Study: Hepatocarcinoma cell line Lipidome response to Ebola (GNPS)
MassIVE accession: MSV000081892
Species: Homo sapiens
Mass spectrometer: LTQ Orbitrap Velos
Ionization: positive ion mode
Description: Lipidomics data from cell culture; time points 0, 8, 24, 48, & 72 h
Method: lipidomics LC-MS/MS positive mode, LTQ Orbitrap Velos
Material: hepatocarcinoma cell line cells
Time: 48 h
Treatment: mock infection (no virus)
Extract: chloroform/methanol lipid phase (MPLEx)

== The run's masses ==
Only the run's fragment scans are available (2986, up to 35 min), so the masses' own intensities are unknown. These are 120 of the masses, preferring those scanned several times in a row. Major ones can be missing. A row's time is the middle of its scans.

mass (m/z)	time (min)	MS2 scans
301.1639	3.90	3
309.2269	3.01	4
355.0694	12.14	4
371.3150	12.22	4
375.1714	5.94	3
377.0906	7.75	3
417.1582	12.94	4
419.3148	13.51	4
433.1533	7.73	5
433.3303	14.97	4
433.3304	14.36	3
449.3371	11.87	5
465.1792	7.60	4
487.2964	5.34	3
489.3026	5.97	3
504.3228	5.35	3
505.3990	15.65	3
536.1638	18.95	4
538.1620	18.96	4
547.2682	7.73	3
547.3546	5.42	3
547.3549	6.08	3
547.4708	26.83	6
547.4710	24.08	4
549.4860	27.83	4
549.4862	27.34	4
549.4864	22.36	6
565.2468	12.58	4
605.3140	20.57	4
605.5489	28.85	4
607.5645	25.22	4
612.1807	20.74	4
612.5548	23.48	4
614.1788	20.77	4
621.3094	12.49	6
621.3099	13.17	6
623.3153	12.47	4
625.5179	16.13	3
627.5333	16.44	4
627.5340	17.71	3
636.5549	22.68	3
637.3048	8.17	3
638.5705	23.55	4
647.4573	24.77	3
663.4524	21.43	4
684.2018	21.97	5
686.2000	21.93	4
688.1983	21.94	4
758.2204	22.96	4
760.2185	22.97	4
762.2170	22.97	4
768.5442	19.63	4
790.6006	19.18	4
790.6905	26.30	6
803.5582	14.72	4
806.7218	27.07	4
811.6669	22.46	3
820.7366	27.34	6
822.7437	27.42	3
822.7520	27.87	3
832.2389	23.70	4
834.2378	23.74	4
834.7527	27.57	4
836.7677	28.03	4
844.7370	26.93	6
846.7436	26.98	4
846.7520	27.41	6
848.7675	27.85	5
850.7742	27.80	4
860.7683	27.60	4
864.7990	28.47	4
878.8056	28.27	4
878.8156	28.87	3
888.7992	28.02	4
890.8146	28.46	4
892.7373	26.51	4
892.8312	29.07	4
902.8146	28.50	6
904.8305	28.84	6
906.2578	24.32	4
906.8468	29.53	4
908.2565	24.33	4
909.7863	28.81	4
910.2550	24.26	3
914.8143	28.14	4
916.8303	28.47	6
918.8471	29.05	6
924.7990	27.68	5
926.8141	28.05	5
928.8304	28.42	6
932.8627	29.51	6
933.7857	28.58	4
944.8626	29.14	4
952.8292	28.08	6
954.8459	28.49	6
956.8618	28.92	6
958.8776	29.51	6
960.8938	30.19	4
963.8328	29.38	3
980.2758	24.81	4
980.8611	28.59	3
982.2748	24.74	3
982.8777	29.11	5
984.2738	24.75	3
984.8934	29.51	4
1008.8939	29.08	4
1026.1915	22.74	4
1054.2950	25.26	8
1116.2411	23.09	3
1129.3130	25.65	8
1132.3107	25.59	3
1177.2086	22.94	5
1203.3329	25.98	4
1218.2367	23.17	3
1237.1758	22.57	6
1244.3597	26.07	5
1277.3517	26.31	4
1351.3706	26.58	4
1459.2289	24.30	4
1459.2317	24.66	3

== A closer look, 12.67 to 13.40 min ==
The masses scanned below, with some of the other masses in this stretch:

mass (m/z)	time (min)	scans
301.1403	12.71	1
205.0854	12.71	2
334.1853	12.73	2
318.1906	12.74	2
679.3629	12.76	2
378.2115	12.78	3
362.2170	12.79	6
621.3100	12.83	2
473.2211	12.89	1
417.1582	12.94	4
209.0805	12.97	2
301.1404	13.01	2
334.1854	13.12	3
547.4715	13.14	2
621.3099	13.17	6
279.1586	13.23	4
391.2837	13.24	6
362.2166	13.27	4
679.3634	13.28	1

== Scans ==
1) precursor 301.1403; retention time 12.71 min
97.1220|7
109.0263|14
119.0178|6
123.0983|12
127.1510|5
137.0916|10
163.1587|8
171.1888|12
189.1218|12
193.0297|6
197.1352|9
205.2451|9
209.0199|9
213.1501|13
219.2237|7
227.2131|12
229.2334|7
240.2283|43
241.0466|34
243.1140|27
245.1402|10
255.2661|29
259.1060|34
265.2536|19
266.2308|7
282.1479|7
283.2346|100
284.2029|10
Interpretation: Ion formula C16H22NaO4+; adduct and structure open. This ion alone may not settle the call. Much of the strong signal is not assigned to this ion.

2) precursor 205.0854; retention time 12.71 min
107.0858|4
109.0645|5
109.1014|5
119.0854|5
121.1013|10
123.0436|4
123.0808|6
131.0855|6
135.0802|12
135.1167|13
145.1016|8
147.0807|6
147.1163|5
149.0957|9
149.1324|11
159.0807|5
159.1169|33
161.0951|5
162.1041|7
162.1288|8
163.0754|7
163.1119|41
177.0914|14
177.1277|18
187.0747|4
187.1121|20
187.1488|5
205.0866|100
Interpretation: Tentative composition C12H13O3+. A better scan would help confirm this.

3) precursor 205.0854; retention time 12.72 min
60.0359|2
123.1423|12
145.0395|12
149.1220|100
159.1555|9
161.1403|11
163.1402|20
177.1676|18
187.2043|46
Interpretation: Tentative composition C12H13O3+. Much of the strong signal is not assigned to this ion.

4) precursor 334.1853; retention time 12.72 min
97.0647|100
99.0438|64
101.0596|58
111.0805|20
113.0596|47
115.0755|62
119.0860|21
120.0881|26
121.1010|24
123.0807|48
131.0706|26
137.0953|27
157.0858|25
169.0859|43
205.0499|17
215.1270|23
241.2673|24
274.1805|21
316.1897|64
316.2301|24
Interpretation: Ion C15H28NO7+, likely [M+NH4]+ of C15H24O7; structure open. A better scan would help confirm this.

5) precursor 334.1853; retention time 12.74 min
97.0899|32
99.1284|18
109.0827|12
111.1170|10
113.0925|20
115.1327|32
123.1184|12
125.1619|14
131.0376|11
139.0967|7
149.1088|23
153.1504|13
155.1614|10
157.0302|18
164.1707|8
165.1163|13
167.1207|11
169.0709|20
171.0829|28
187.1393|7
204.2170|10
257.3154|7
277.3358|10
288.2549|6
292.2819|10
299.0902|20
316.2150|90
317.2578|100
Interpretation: Ion formula C15H28NO7+; adduct and structure open. A better scan would help confirm this. Much of the strong signal is not assigned to this ion.

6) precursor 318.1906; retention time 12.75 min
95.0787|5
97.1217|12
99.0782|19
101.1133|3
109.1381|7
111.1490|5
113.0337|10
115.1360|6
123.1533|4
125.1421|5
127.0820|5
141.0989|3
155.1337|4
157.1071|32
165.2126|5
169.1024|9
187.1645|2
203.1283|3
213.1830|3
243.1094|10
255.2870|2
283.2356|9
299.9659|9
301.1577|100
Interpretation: Ion formula C15H28NO6+; adduct and structure open. A better scan would help confirm this. Much of the strong signal is not assigned to this ion.

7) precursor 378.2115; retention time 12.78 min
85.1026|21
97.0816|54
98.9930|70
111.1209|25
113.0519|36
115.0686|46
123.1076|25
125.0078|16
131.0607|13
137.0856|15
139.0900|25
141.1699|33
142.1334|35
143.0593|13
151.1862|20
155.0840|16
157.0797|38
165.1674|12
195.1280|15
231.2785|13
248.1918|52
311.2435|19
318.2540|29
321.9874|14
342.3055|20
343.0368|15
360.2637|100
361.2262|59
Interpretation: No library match. No formula scored well. Small ions: 142.1334 C7H16N3+, 131.0607 C8H7N2+.

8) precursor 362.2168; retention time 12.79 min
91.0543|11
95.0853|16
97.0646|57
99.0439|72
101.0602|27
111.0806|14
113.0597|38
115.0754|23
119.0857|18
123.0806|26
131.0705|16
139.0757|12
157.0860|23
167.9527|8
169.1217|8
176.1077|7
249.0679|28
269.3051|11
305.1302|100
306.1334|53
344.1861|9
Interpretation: Ion C17H32NO7+, likely [M+NH4]+ of C17H28O7; structure open. A better scan would help confirm this.

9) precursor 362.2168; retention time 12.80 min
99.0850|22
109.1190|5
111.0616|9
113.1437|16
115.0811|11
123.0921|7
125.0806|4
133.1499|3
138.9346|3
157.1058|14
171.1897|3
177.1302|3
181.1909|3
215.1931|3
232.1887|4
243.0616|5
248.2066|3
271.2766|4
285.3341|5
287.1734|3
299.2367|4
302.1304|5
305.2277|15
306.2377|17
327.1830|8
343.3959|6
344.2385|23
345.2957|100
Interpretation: Ion formula C17H32NO7+; adduct and structure open. A better scan would help confirm this. Much of the strong signal is not assigned to this ion.

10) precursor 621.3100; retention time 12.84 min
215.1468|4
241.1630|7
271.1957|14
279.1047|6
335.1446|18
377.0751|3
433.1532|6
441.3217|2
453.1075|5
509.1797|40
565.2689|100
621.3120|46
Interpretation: Ion formula C33H51O7P2+; adduct and structure open. A better scan would help confirm this. Much of the strong signal is not assigned to this ion.

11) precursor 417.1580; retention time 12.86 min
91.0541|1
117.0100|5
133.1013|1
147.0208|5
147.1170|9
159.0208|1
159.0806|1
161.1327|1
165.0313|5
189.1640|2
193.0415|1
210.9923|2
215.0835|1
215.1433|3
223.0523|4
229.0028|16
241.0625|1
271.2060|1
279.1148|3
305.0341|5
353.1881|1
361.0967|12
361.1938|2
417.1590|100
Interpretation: Tentatively CC(C)(C)c1ccc(OP2OCC3(COP(O)OC3)CO2)c(C(C)(C)C)c1 (C19H30O6P2, [M+H]+).
Ranked candidates for C19H30O6P2 [M+H]+: CC(C)(C)c1ccc(OP2OCC3(COP(O)OC3)CO2)c(C(C)(C)C)c1 (0.58); other (0.42)

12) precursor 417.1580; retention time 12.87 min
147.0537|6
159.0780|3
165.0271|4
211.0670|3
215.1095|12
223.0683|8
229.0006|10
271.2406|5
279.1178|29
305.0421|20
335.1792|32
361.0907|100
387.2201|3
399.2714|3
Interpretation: Tentative composition C19H31O6P2+. A better scan would help confirm this. Much of the strong signal is not assigned to this ion.

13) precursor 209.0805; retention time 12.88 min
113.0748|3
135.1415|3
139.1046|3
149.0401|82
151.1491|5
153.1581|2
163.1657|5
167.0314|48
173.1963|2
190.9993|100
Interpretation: Tentative composition C11H13O4+. A better scan would help confirm this. Much of the strong signal is not assigned to this ion.

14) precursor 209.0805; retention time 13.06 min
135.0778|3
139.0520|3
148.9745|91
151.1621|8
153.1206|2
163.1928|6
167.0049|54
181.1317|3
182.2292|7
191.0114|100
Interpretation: Tentative composition C11H13O4+. A better scan would help confirm this. Much of the strong signal is not assigned to this ion.

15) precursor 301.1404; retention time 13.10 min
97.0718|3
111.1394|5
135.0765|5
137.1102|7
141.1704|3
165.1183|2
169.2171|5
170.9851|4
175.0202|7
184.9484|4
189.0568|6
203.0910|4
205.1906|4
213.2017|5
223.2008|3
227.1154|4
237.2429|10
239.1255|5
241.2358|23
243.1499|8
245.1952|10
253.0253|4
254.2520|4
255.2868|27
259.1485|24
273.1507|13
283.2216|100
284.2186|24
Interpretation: Ion formula C16H22NaO4+; adduct and structure open. This ion alone may not settle the call. Much of the strong signal is not assigned to this ion.

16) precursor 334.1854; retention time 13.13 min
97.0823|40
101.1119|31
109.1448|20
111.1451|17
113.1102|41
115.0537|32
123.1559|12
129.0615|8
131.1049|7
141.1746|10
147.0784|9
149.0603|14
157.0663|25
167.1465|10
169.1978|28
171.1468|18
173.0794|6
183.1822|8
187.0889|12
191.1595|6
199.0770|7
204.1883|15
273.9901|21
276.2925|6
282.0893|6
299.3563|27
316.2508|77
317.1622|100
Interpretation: Ion formula C15H28NO7+; adduct and structure open. A better scan would help confirm this. Much of the strong signal is not assigned to this ion.

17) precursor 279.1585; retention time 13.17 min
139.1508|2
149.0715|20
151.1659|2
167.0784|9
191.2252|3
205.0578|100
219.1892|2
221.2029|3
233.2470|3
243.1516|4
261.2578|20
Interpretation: Ion formula C16H23O4+; adduct and structure open. A better scan would help confirm this. Much of the strong signal is not assigned to this ion.

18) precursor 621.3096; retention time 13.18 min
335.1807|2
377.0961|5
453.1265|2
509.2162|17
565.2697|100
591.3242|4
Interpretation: Ion formula C33H51O7P2+; adduct and structure open. A better scan would help confirm this. Much of the strong signal is not assigned to this ion.

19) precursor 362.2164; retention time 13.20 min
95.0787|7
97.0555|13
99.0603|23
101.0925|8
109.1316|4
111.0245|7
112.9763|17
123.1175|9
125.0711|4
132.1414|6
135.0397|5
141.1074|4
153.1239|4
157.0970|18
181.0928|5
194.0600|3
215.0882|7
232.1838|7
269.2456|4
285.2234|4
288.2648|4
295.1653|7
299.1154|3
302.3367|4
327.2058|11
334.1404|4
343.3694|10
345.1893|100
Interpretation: Ion formula C17H32NO7+; adduct and structure open. A better scan would help confirm this.

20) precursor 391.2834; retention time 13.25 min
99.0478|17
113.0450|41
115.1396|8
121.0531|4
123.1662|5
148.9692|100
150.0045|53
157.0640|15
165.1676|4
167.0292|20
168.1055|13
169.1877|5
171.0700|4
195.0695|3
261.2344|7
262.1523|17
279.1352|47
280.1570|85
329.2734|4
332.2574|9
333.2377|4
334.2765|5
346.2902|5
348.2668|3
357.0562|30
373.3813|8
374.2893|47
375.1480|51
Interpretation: Tentative composition C24H39O4+. Much of the strong signal is not assigned to this ion.

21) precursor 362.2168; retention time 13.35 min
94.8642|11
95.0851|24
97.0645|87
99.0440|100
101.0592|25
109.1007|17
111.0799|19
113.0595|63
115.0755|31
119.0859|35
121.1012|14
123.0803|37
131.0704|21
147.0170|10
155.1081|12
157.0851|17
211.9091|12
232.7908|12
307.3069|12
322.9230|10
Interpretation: Ion C17H32NO7+, likely [M+NH4]+ of C17H28O7; structure open.

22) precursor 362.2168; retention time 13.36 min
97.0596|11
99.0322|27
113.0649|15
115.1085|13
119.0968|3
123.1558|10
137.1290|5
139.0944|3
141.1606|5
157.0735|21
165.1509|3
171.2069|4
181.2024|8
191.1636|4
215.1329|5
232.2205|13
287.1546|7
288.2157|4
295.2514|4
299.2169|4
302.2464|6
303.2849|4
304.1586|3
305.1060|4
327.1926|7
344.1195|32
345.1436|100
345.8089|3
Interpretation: Ion formula C17H32NO7+; adduct and structure open. A better scan would help confirm this. Much of the strong signal is not assigned to this ion.

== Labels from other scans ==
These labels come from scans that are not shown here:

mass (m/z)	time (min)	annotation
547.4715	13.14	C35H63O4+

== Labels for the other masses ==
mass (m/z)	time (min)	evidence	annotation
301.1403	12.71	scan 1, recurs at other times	probably C16H22NaO4+ (the spectrum may be mixed) (perhaps background, or a peak's tail)
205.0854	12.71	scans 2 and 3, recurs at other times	tentatively C12H13O3+ (perhaps background, or a peak's tail)
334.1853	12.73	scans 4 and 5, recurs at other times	probably C15H24O7 [M+NH4]+ (perhaps background, or a peak's tail)
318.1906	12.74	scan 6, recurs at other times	probably C15H28NO6+ (the spectrum may be mixed) (perhaps background, or a peak's tail)
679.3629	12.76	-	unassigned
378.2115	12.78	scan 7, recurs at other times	unassigned (perhaps background, or a peak's tail)
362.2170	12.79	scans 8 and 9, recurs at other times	probably C17H28O7 [M+NH4]+ (perhaps background, or a peak's tail)
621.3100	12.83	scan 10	probably C33H51O7P2+ (the spectrum may be mixed)
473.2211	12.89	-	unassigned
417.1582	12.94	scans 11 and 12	tentatively CC(C)(C)c1ccc(OP2OCC3(COP(O)OC3)CO2)c(C(C)(C)C)c1, C19H30O6P2 [M+H]+, usually a lab contaminant
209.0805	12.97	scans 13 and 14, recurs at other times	tentatively C11H13O4+ (the spectrum may be mixed) (perhaps background, or a peak's tail)
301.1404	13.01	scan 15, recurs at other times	probably C16H22NaO4+ (the spectrum may be mixed) (perhaps background, or a peak's tail)
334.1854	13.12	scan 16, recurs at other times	probably C15H28NO7+ (the spectrum may be mixed) (perhaps background, or a peak's tail)
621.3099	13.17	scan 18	probably C33H51O7P2+ (the spectrum may be mixed)
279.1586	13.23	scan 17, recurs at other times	probably C16H23O4+ (the spectrum may be mixed) (perhaps background, or a peak's tail)
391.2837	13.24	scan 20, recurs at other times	tentatively C24H39O4+ (the spectrum may be mixed) (perhaps background, or a peak's tail)
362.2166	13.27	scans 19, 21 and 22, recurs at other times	probably C17H28O7 [M+NH4]+ (perhaps background, or a peak's tail)
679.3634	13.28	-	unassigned